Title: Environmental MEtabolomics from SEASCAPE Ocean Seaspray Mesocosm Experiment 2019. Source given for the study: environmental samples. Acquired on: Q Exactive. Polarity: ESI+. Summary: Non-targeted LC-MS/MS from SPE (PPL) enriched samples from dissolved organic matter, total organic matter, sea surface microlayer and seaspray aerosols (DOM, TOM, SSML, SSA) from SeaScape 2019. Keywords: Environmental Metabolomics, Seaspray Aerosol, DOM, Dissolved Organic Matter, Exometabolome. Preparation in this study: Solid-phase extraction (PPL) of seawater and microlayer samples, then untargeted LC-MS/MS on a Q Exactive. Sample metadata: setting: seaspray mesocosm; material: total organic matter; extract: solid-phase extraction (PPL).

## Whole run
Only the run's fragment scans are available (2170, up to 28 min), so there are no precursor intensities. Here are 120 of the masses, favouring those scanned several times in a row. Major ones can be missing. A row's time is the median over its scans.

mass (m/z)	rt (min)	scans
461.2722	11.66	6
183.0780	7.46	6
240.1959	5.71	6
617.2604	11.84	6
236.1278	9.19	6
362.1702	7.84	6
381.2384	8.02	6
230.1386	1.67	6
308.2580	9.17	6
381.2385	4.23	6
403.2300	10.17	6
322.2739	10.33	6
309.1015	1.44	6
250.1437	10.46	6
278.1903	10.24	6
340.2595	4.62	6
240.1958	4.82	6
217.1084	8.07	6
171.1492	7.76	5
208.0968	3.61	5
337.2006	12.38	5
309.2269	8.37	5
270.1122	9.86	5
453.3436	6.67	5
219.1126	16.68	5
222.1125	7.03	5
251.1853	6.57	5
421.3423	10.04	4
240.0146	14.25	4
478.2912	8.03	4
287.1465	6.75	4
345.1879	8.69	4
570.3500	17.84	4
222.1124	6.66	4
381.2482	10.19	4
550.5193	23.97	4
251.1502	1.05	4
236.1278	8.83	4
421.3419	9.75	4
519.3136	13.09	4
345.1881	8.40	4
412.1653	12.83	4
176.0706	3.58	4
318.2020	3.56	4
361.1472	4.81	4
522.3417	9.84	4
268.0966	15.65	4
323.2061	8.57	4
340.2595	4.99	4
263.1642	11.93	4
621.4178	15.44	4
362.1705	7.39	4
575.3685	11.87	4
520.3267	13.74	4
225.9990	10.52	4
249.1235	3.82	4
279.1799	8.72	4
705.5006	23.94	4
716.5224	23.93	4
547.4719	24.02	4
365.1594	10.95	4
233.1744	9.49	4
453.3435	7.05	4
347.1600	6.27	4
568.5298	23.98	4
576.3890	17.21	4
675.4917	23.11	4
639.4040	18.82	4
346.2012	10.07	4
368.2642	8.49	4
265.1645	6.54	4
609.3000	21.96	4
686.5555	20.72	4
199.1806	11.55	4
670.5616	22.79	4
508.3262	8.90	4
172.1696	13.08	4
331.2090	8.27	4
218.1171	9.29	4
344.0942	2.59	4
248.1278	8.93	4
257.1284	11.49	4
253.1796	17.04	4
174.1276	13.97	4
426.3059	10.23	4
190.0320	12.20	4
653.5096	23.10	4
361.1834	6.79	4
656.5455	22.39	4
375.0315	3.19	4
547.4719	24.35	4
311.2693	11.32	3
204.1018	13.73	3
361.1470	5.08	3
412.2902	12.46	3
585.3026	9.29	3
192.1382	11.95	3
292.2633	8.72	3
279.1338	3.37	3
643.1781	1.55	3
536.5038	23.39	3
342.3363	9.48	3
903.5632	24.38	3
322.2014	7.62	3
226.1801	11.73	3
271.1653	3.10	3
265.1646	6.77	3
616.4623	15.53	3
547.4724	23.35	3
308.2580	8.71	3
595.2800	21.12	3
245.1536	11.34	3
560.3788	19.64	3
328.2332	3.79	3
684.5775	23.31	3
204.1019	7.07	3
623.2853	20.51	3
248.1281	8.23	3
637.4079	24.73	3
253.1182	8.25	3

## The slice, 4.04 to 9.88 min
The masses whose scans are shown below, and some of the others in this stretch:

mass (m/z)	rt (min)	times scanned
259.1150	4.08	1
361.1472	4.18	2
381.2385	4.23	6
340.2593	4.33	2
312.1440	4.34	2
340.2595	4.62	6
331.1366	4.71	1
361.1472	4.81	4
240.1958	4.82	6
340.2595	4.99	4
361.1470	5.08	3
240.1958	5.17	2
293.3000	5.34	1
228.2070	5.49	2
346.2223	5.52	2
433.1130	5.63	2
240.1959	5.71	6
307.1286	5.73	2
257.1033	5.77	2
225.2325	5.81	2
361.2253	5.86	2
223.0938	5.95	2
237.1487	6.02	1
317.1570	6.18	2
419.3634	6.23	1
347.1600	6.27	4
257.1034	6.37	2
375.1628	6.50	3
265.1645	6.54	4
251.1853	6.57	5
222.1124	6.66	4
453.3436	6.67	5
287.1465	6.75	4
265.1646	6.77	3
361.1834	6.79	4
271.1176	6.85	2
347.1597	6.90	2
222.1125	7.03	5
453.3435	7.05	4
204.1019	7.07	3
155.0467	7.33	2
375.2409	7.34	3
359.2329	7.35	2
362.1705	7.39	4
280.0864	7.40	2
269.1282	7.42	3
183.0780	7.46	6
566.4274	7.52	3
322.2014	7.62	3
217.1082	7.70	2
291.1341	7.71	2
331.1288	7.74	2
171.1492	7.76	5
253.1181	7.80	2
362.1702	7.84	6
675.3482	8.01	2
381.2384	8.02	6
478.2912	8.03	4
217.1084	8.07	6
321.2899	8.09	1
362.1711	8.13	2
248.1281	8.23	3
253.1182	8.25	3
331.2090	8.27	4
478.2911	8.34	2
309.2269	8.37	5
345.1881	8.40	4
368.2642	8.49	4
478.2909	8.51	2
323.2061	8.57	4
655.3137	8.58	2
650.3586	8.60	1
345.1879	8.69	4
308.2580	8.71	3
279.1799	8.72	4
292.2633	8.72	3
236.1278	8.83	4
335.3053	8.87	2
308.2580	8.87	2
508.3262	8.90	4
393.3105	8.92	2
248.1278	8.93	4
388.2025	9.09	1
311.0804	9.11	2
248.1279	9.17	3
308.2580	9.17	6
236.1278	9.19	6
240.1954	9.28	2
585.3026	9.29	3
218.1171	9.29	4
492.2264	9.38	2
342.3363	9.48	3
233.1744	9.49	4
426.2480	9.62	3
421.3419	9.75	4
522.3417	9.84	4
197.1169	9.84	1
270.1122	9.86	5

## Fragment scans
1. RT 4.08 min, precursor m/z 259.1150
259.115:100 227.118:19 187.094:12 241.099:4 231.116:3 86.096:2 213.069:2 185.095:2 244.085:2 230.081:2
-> Low-mass fragments fit 86.096 C5H12N+.

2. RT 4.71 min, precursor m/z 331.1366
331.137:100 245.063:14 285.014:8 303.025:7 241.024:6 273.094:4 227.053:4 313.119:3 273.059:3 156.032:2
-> Ion formula C13H24NaO8+; adduct and structure open. This scan alone may not settle the call.

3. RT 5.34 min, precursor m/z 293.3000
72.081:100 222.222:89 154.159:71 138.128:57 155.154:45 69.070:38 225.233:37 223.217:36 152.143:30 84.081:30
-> Low-mass fragments fit 84.081 C5H10N+, 72.081 C4H10N+, 69.070 C5H9+. Often a marker: 84.081 (lysine or pipecolate immonium); isomers are possible.

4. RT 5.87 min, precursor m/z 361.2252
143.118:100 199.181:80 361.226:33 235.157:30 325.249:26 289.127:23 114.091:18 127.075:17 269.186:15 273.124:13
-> Neutral losses: HCl to 325.249. Low-mass fragments fit 143.118 C7H15N2O+, 127.075 C7H11O2+, 114.091 C6H12NO+.

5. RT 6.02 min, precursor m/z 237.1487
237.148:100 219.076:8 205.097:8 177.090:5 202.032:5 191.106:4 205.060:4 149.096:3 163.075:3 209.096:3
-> Tentative composition C14H21O3+.

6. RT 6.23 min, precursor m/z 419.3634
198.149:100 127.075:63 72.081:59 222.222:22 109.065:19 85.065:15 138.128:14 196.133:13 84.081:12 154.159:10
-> Tentative formulas, best first: C26H47N2O2+, score 0.62. If right, neutral C26H46N2O2, [M+H]+. Assuming C26H47N2O2+: fragments: 222.222 C15H28N+, 198.149 C11H20NO2+, 196.133 C11H18NO2+, 154.159 C10H20N+, 138.128 C9H16N+, 127.075 C7H11O2+, 109.065 C7H9O+, 85.065 C5H9O+, 84.081 C5H10N+, 72.081 C4H10N+.

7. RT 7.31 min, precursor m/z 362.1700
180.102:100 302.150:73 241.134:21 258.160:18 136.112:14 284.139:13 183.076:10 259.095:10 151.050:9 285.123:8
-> Tentative composition C18H24N3O5+. Estimated probability 0.64.
Peak formulas, by exact mass:
  136.112 = C9H14N+
  151.050 = C7H7N2O2+
  180.102 = C10H14NO2+
  183.076 = C8H11N2O3+
  241.134 = C15H17N2O+
  258.160 = C15H20N3O+
  259.095 = C13H13N3O3+•
  284.139 = C16H18N3O2+ (loss of C2H6O3)
  285.123 = C16H17N2O3+ (loss of C2H7NO2)
  302.150 = C16H20N3O3+ (loss of C2H4O2)

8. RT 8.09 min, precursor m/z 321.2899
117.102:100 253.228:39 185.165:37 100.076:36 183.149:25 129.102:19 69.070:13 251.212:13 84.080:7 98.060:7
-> Tentative composition C20H37N2O+. Estimated probability 0.84.
Peak formulas, by exact mass:
  69.070 = C5H9+
  84.080 = C5H10N+
  98.060 = C5H8NO+
  100.076 = C5H10NO+
  117.102 = C5H13N2O+
  129.102 = C6H13N2O+
  183.149 = C10H19N2O+
  185.165 = C10H21N2O+
  251.212 = C15H27N2O+ (loss of C5H10)
  253.228 = C15H29N2O+ (loss of C5H8)

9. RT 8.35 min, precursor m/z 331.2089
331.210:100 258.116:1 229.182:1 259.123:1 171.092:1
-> Tentative composition C15H32NaO6+. This ion alone may not settle the call.

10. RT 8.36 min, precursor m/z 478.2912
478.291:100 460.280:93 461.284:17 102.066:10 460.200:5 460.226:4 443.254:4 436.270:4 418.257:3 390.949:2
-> C25H40N3O6+; most likely C25H39N3O6 as [M+H]+. No structure assigned. Estimated probability 0.87.
Peak formulas, by exact mass:
  102.066 = C3H8N3O+
  443.254 = C25H35N2O5+ (loss of H2O + NH3)
  460.280 = C25H38N3O5+ (loss of H2O)
  478.291 = precursor

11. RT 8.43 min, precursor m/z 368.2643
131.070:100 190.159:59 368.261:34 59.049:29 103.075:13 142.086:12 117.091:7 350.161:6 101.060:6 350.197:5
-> Tentative composition C17H38NO7+. Estimated probability 0.66.
Peak formulas, by exact mass:
  59.049 = C3H7O+
  101.060 = C5H9O2+
  103.075 = C5H11O2+
  117.091 = C6H13O2+
  131.070 = C6H11O3+
  190.159 = C13H20N+
  368.261 = precursor

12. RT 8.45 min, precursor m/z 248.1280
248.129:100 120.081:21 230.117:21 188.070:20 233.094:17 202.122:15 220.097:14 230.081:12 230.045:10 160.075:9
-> C14H18NO3+; most likely C14H17NO3 as [M+H]+. No structure assigned. Estimated probability 0.71.
Peak formulas, by exact mass:
  120.081 = C8H10N+
  160.075 = C10H10NO+ (loss of C4H8O2)
  188.070 = C11H10NO2+ (loss of C3H8O)
  202.122 = C13H16NO+ (loss of CH2O2)
  220.097 = C12H14NO3+ (loss of C2H4)
  230.117 = C14H16NO2+ (loss of H2O)
  248.129 = precursor

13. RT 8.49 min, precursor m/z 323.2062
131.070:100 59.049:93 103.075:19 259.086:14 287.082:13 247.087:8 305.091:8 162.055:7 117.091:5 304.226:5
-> C15H31O7+; most likely C15H30O7 as [M+H]+. No structure assigned. Estimated probability 0.87.
Peak formulas, by exact mass:
  59.049 = C3H7O+
  103.075 = C5H11O2+
  117.091 = C6H13O2+
  131.070 = C6H11O3+
Ranked candidates for C15H30O7 [M+H]+:
  CC(O)COC(C)COC(C)COC(C)COC(C)C(=O)O (in silico): 0.14
  not listed: 0.86

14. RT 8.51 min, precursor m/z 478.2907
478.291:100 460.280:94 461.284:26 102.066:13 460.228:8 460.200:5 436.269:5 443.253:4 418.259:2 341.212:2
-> C25H40N3O6+; most likely C25H39N3O6 as [M+H]+. No structure assigned. Estimated probability 0.87.
Peak formulas, by exact mass:
  102.066 = C3H8N3O+
  436.269 = C24H38NO6+ (loss of CH2N2)
  443.253 = C25H35N2O5+ (loss of H2O + NH3)
  460.280 = C25H38N3O5+ (loss of H2O)
  478.291 = precursor

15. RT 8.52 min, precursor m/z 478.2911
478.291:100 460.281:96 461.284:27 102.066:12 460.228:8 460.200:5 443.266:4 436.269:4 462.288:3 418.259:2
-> C25H40N3O6+; most likely C25H39N3O6 as [M+H]+. No structure assigned. Estimated probability 0.86.
Peak formulas, by exact mass:
  102.066 = C3H8N3O+
  436.269 = C24H38NO6+ (loss of CH2N2)
  460.281 = C25H38N3O5+ (loss of H2O)
  478.291 = precursor

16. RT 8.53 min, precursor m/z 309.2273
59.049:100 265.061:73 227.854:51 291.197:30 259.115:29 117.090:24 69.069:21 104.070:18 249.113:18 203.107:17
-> Tentative composition C15H33O6+.

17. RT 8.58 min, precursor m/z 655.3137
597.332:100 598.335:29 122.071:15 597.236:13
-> Ion formula C27H52NaO16+; adduct and structure open. This ion alone may not settle the call.

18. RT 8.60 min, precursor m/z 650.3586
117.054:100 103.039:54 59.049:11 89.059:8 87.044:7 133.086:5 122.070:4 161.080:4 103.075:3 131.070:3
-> [M+NH4]+ of C27H52O16, probably COC(=O)COCCOCCOCCOCCOCCOCCOCCOCCOCCOCCOCCOCC(=O)O. Estimated probability 0.71. Likely class: Carboxylic acids and derivatives.
Peak formulas, by exact mass:
  59.049 = C3H7O+
  87.044 = C4H7O2+
  89.059 = C4H9O2+
  103.039 = C4H7O3+
  117.054 = C5H9O3+ from *CCOCC(=O)OC
  133.086 = C6H13O3+
Ranked candidates for C27H52O16 [M+NH4]+:
  COC(=O)COCCOCCOCCOCCOCCOCCOCCOCCOCCOCCOCCOCC(=O)O: 0.71
  not listed: 0.29

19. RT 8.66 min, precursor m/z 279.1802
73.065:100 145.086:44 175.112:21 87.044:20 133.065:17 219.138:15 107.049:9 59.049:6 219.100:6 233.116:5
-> C13H27O6+; most likely C13H26O6 as [M+H]+. No structure assigned. Estimated probability 0.86.
Peak formulas, by exact mass:
  59.049 = C3H7O+
  73.065 = C4H9O+
  87.044 = C4H7O2+
  107.049 = C7H7O+
  133.065 = C9H9O+
  145.086 = C7H13O3+
  175.112 = C12H15O+

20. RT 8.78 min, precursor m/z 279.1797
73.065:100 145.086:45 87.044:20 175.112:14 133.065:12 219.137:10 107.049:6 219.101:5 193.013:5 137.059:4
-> C13H27O6+; most likely C13H26O6 as [M+H]+. No structure assigned. Estimated probability 0.86.
Peak formulas, by exact mass:
  73.065 = C4H9O+
  87.044 = C4H7O2+
  107.049 = C7H7O+
  133.065 = C9H9O+
  137.059 = C8H9O2+
  145.086 = C7H13O3+
  175.112 = C12H15O+

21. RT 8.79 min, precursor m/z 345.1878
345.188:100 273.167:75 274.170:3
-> Tentative composition C15H30NaO7+. Estimated probability 0.52.
Peak formulas, by exact mass:
  273.167 = C12H26NaO5+ (loss of C3H4O2)
  345.188 = precursor

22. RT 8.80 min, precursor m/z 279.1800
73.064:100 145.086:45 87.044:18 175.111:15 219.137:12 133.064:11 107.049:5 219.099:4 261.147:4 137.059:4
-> C13H27O6+; most likely C13H26O6 as [M+H]+. No structure assigned. Estimated probability 0.86.
Peak formulas, by exact mass:
  73.064 = C4H9O+
  87.044 = C4H7O2+
  107.049 = C7H7O+
  133.064 = C9H9O+
  137.059 = C8H9O2+
  145.086 = C7H13O3+
  175.111 = C12H15O+

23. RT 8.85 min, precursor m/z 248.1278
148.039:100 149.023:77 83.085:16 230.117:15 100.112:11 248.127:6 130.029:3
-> [M+H]+ of C14H17NO3, probably 2-(cyclohexylcarbamoyl)benzoic acid, O=C(O)c1ccccc1C(=O)NC1CCCCC1. Estimated probability 0.76. Likely class: Benzene and substituted derivatives.
Peak formulas, by exact mass:
  83.085 = C6H11+ from *C1CCCCC1
  100.112 = C6H14N+ from *NC1CCCCC1
  148.039 = C8H6NO2+
  149.023 = C8H5O3+ from *C(=O)c1ccccc1C(=O)O
  230.117 = C14H16NO2+ (loss of H2O)
  248.127 = precursor
Ranked candidates for C14H17NO3 [M+H]+:
  2-(cyclohexylcarbamoyl)benzoic acid, O=C(O)c1ccccc1C(=O)NC1CCCCC1: 0.76
  not listed: 0.24

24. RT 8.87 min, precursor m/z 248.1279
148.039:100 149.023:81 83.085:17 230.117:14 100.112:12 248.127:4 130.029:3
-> [M+H]+ of C14H17NO3, probably 2-(cyclohexylcarbamoyl)benzoic acid, O=C(O)c1ccccc1C(=O)NC1CCCCC1. Estimated probability 0.76. Likely class: Benzene and substituted derivatives.
Peak formulas, by exact mass:
  83.085 = C6H11+ from *C1CCCCC1
  100.112 = C6H14N+ from *NC1CCCCC1
  148.039 = C8H6NO2+
  149.023 = C8H5O3+ from *C(=O)c1ccccc1C(=O)O
  230.117 = C14H16NO2+ (loss of H2O)
  248.127 = precursor
Ranked candidates for C14H17NO3 [M+H]+:
  2-(cyclohexylcarbamoyl)benzoic acid, O=C(O)c1ccccc1C(=O)NC1CCCCC1: 0.76
  not listed: 0.24

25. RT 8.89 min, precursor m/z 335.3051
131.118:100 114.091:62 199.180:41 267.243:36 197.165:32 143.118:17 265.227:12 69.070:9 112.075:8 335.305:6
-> C21H39N2O+; most likely C21H38N2O as [M+H]+. No structure assigned. Estimated probability 0.87.
Peak formulas, by exact mass:
  69.070 = C5H9+
  112.075 = C6H10NO+
  114.091 = C6H12NO+
  131.118 = C6H15N2O+
  143.118 = C7H15N2O+
  197.165 = C11H21N2O+
  199.180 = C11H23N2O+
  265.227 = C16H29N2O+ (loss of C5H10)
  267.243 = C16H31N2O+ (loss of C5H8)
  335.305 = precursor
Ranked candidates for C21H38N2O [M+H]+:
  CC(=O)NCCCCN(CC=C(C)C)CC=C(C)CCC=C(C)C (in silico): 0.15
  not listed: 0.85

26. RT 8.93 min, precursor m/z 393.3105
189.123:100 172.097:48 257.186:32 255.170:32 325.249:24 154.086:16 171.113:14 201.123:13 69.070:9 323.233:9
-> C23H41N2O3+; most likely C23H40N2O3 as [M+H]+. No structure assigned. Estimated probability 0.85.
Peak formulas, by exact mass:
  69.070 = C5H9+
  154.086 = C8H12NO2+
  171.113 = C8H15N2O2+
  172.097 = C8H14NO3+
  189.123 = C8H17N2O3+
  201.123 = C9H17N2O3+
  255.170 = C13H23N2O3+
  257.186 = C13H25N2O3+
  323.233 = C18H31N2O3+ (loss of C5H10)
  325.249 = C18H33N2O3+ (loss of C5H8)

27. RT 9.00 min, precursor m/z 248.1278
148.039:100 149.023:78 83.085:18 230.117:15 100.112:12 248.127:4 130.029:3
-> [M+H]+ of C14H17NO3, probably 2-(cyclohexylcarbamoyl)benzoic acid, O=C(O)c1ccccc1C(=O)NC1CCCCC1. Estimated probability 0.76. Likely class: Benzene and substituted derivatives.
Peak formulas, by exact mass:
  83.085 = C6H11+ from *C1CCCCC1
  100.112 = C6H14N+ from *NC1CCCCC1
  148.039 = C8H6NO2+
  149.023 = C8H5O3+ from *C(=O)c1ccccc1C(=O)O
  230.117 = C14H16NO2+ (loss of H2O)
  248.127 = precursor
Ranked candidates for C14H17NO3 [M+H]+:
  2-(cyclohexylcarbamoyl)benzoic acid, O=C(O)c1ccccc1C(=O)NC1CCCCC1: 0.76
  not listed: 0.24

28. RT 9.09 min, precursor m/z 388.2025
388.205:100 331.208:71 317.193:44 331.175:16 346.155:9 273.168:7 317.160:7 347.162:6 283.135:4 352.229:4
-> Neutral losses: C3H6 to 346.155.

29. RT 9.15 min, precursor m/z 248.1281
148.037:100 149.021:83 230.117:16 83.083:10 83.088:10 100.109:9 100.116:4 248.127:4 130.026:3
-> Ion formula C14H18NO3+; adduct and structure open. This scan alone may not settle the call. Much of the strong signal is not assigned to this ion.

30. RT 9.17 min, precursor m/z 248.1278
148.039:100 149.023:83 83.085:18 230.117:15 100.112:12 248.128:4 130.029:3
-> [M+H]+ of C14H17NO3, probably 2-(cyclohexylcarbamoyl)benzoic acid, O=C(O)c1ccccc1C(=O)NC1CCCCC1. Estimated probability 0.76. Likely class: Benzene and substituted derivatives.
Peak formulas, by exact mass:
  83.085 = C6H11+ from *C1CCCCC1
  100.112 = C6H14N+ from *NC1CCCCC1
  148.039 = C8H6NO2+
  149.023 = C8H5O3+ from *C(=O)c1ccccc1C(=O)O
  230.117 = C14H16NO2+ (loss of H2O)
  248.128 = precursor
Ranked candidates for C14H17NO3 [M+H]+:
  2-(cyclohexylcarbamoyl)benzoic acid, O=C(O)c1ccccc1C(=O)NC1CCCCC1: 0.76
  not listed: 0.24

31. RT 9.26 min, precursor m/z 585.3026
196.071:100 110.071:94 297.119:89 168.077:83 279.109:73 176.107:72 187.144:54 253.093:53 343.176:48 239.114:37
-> C29H41N6O7+; most likely C29H40N6O7 as [M+H]+. No structure assigned. Estimated probability 0.85. Likely class: Peptidomimetics.
Peak formulas, by exact mass:
  110.071 = C5H8N3+
  168.077 = C7H10N3O2+
  176.107 = C11H14NO+
  187.144 = C9H19N2O2+
  196.071 = C8H10N3O3+
  239.114 = C10H15N4O3+
  253.093 = C10H13N4O4+
  279.109 = C12H15N4O4+
  297.119 = C12H17N4O5+

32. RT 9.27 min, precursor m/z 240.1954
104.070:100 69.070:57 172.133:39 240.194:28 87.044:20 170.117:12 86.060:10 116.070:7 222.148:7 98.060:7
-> C14H26NO2+; most likely C14H25NO2 as [M+H]+. No structure assigned. Estimated probability 0.85.
Peak formulas, by exact mass:
  69.070 = C5H9+
  86.060 = C4H8NO+
  87.044 = C4H7O2+
  98.060 = C5H8NO+
  104.070 = C4H10NO2+
  116.070 = C5H10NO2+
  170.117 = C9H16NO2+ (loss of C5H10)
  172.133 = C9H18NO2+ (loss of C5H8)
  240.194 = precursor
Ranked candidates for C14H25NO2 [M+H]+:
  CC(C)=CCN(CC=C(C)C)CCCC(=O)O (in silico): 0.11
  not listed: 0.89

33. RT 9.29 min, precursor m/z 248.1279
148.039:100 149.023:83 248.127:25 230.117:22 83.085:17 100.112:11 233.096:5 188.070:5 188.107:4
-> [M+H]+ of C14H17NO3, probably 2-(cyclohexylcarbamoyl)benzoic acid, O=C(O)c1ccccc1C(=O)NC1CCCCC1. Estimated probability 0.76.
Peak formulas, by exact mass:
  83.085 = C6H11+ from *C1CCCCC1
  100.112 = C6H14N+ from *NC1CCCCC1
  148.039 = C8H6NO2+
  149.023 = C8H5O3+ from *C(=O)c1ccccc1C(=O)O
  188.070 = C11H10NO2+ (loss of C3H8O)
  188.107 = C12H14NO+ (loss of C2H4O2)
  230.117 = C14H16NO2+ (loss of H2O)
  248.127 = precursor
Ranked candidates for C14H17NO3 [M+H]+:
  2-(cyclohexylcarbamoyl)benzoic acid, O=C(O)c1ccccc1C(=O)NC1CCCCC1: 0.76
  not listed: 0.24

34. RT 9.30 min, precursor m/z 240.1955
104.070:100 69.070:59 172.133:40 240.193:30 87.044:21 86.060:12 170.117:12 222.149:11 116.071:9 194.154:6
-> C14H26NO2+; most likely C14H25NO2 as [M+H]+. No structure assigned. Estimated probability 0.84.
Peak formulas, by exact mass:
  69.070 = C5H9+
  86.060 = C4H8NO+
  87.044 = C4H7O2+
  104.070 = C4H10NO2+
  116.071 = C5H10NO2+
  170.117 = C9H16NO2+ (loss of C5H10)
  172.133 = C9H18NO2+ (loss of C5H8)
  194.154 = C12H20NO+ (loss of C2H6O)
  240.193 = precursor
Ranked candidates for C14H25NO2 [M+H]+:
  CC(C)=CCN(CC=C(C)C)CCCC(=O)O (in silico): 0.11
  not listed: 0.89

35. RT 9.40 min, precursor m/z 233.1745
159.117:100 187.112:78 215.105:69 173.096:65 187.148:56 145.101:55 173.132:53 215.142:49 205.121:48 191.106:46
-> No confident match or formula.

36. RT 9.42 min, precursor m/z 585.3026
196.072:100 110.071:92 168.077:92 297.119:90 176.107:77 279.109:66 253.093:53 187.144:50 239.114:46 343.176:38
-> C29H41N6O7+; most likely C29H40N6O7 as [M+H]+. No structure assigned. Estimated probability 0.85.
Peak formulas, by exact mass:
  110.071 = C5H8N3+
  168.077 = C7H10N3O2+
  176.107 = C11H14NO+
  187.144 = C9H19N2O2+
  196.072 = C8H10N3O3+
  239.114 = C10H15N4O3+
  253.093 = C10H13N4O4+
  279.109 = C12H15N4O4+
  297.119 = C12H17N4O5+
  343.176 = C18H23N4O3+

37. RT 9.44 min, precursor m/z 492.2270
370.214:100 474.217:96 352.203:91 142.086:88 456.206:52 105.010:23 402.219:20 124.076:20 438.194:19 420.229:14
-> Neutral losses: H2O to 474.217, 2 H2O to 456.206. Low-mass fragments fit 142.086 C7H12NO2+, 124.076 C7H10NO+.

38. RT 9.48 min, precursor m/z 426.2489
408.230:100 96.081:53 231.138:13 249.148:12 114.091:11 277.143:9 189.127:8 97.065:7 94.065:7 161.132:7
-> C22H36NO7+; most likely C22H35NO7 as [M+H]+. No structure assigned.

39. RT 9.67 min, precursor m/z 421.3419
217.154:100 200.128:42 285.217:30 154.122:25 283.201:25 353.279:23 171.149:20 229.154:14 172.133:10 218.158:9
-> Tentative composition C25H45N2O3+. Estimated probability 0.81.
Peak formulas, by exact mass:
  154.122 = C9H16NO+
  171.149 = C9H19N2O+
  172.133 = C9H18NO2+
  200.128 = C10H18NO3+
  217.154 = C10H21N2O3+
  229.154 = C11H21N2O3+
  283.201 = C15H27N2O3+
  285.217 = C15H29N2O3+
  353.279 = C20H37N2O3+ (loss of C5H8)

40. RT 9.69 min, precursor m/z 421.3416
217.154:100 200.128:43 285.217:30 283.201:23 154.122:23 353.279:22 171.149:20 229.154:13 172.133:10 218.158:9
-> Tentative composition C25H45N2O3+. Estimated probability 0.81.
Peak formulas, by exact mass:
  154.122 = C9H16NO+
  171.149 = C9H19N2O+
  172.133 = C9H18NO2+
  200.128 = C10H18NO3+
  217.154 = C10H21N2O3+
  229.154 = C11H21N2O3+
  283.201 = C15H27N2O3+
  285.217 = C15H29N2O3+
  353.279 = C20H37N2O3+ (loss of C5H8)

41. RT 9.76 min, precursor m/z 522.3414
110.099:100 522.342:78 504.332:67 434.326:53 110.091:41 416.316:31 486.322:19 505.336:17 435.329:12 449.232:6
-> Tentative composition C29H48NO7+. Estimated probability 0.70.
Peak formulas, by exact mass:
  416.316 = C26H42NO3+
  434.326 = C26H44NO4+ (loss of C3H4O3)
  486.322 = C29H44NO5+ (loss of 2 H2O)
  504.332 = C29H46NO6+ (loss of H2O)
  522.342 = precursor

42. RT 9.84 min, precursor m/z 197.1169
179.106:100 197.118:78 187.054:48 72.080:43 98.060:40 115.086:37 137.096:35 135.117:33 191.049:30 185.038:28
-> Likely Loliolide, CC1(C)CC(O)CC2(C)OC(=O)C=C12 or a close isomer (C11H16O3, [M+H]+).

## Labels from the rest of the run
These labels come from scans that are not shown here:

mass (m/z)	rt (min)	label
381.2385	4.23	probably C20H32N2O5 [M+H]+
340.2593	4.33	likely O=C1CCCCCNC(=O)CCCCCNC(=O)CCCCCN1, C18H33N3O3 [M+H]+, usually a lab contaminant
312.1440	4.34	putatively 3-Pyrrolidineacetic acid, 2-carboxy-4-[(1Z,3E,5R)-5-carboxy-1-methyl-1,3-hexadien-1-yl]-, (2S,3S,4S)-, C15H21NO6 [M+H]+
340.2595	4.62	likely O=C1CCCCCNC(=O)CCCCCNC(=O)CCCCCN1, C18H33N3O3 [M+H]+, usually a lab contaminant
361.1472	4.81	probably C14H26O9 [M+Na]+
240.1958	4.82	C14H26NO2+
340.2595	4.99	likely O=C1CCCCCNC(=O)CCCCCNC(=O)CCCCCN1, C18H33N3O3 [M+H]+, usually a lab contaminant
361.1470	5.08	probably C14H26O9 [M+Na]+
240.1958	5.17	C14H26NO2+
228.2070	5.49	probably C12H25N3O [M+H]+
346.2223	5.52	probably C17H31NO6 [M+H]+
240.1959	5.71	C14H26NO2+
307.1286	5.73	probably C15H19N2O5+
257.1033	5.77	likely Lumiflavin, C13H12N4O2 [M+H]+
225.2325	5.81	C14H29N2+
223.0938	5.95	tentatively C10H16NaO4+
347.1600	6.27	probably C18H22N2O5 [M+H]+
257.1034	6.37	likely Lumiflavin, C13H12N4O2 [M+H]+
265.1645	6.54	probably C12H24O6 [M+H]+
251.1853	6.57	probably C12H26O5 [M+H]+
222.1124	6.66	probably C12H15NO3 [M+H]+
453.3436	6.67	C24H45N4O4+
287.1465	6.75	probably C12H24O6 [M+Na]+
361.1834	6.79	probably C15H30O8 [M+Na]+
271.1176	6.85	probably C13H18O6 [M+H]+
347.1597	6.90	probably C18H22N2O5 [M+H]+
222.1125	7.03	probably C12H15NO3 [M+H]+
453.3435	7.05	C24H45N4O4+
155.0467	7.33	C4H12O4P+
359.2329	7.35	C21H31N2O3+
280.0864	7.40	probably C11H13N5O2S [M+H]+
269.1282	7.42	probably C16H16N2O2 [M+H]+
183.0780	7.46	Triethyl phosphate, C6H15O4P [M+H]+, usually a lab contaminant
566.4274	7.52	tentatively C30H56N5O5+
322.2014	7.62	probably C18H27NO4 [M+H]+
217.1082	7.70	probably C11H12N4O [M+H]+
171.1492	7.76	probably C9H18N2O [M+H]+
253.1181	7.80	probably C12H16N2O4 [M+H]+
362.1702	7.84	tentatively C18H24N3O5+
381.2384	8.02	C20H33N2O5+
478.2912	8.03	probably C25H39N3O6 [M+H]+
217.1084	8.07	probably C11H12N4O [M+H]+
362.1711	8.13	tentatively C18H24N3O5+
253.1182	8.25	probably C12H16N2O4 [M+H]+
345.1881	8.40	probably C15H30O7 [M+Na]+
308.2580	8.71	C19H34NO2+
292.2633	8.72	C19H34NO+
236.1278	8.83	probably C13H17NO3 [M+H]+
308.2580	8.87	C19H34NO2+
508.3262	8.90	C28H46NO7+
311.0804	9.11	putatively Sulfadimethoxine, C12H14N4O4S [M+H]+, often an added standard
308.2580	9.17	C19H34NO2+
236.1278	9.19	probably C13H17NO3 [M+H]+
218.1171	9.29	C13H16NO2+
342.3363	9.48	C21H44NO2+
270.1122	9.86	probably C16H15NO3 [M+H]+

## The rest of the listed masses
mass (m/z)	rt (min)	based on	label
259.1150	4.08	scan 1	no label
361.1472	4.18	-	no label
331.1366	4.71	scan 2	probably C13H24NaO8+
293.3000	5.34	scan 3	no label
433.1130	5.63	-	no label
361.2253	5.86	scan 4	no label
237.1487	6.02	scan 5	tentatively C14H21O3+
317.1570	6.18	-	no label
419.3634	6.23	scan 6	no label
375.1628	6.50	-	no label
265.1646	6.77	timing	probably [M+H]+ of the molecule that gives 287.1465 (C12H24O6)
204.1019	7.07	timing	probably [M+H-H2O]+ of the molecule that gives 222.1125 (C12H15NO3)
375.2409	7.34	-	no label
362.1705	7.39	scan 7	tentatively C18H24N3O5+
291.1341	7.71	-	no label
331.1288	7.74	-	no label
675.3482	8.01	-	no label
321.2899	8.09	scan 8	tentatively C20H37N2O+
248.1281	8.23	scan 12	probably C14H17NO3 [M+H]+
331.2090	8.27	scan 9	tentatively C15H32NaO6+
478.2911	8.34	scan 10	probably C25H39N3O6 [M+H]+
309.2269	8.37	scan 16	tentatively C15H33O6+
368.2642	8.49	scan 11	tentatively C17H38NO7+
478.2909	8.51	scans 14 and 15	probably C25H39N3O6 [M+H]+
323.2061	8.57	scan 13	probably C15H30O7 [M+H]+
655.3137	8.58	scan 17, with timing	probably [M+Na]+ of the molecule that gives 650.3586 (C27H52O16), usually a lab contaminant
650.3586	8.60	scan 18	likely COC(=O)COCCOCCOCCOCCOCCOCCOCCOCCOCCOCCOCCOCC(=O)O, C27H52O16 [M+NH4]+, usually a lab contaminant
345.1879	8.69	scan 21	tentatively C15H30NaO7+
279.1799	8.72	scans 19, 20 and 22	probably C13H26O6 [M+H]+
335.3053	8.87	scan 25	probably C21H38N2O [M+H]+
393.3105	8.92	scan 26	probably C23H40N2O3 [M+H]+
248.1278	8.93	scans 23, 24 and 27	likely 2-(cyclohexylcarbamoyl)benzoic acid, C14H17NO3 [M+H]+
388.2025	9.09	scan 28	no label
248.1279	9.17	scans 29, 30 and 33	likely 2-(cyclohexylcarbamoyl)benzoic acid, C14H17NO3 [M+H]+
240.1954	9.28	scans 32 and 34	probably C14H25NO2 [M+H]+
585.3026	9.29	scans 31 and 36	probably C29H40N6O7 [M+H]+
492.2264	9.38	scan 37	no label
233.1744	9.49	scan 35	no label
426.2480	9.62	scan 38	probably C22H35NO7 [M+H]+
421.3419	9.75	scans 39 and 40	tentatively C25H45N2O3+
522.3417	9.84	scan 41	tentatively C29H48NO7+
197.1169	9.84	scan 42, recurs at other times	likely Loliolide or an isomer, C11H16O3 [M+H]+ (perhaps background, or a peak's tail)

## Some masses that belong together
- At 6.75 min, 2 masses probably come from one molecule, C12H24O6: 287.1465 [M+Na]+ and 265.1646 [M+H]+.
- At 7.03 min, 2 masses probably come from one molecule, C12H15NO3: 222.1125 [M+H]+ and 204.1019 [M+H-H2O]+.
- At 8.60 min, 2 masses probably come from one molecule, likely COC(=O)COCCOCCOCCOCCOCCOCCOCCOCCOCCOCCOCCOCC(=O)O (C27H52O16), usually a lab contaminant: 650.3586 [M+NH4]+ and 655.3137 [M+Na]+.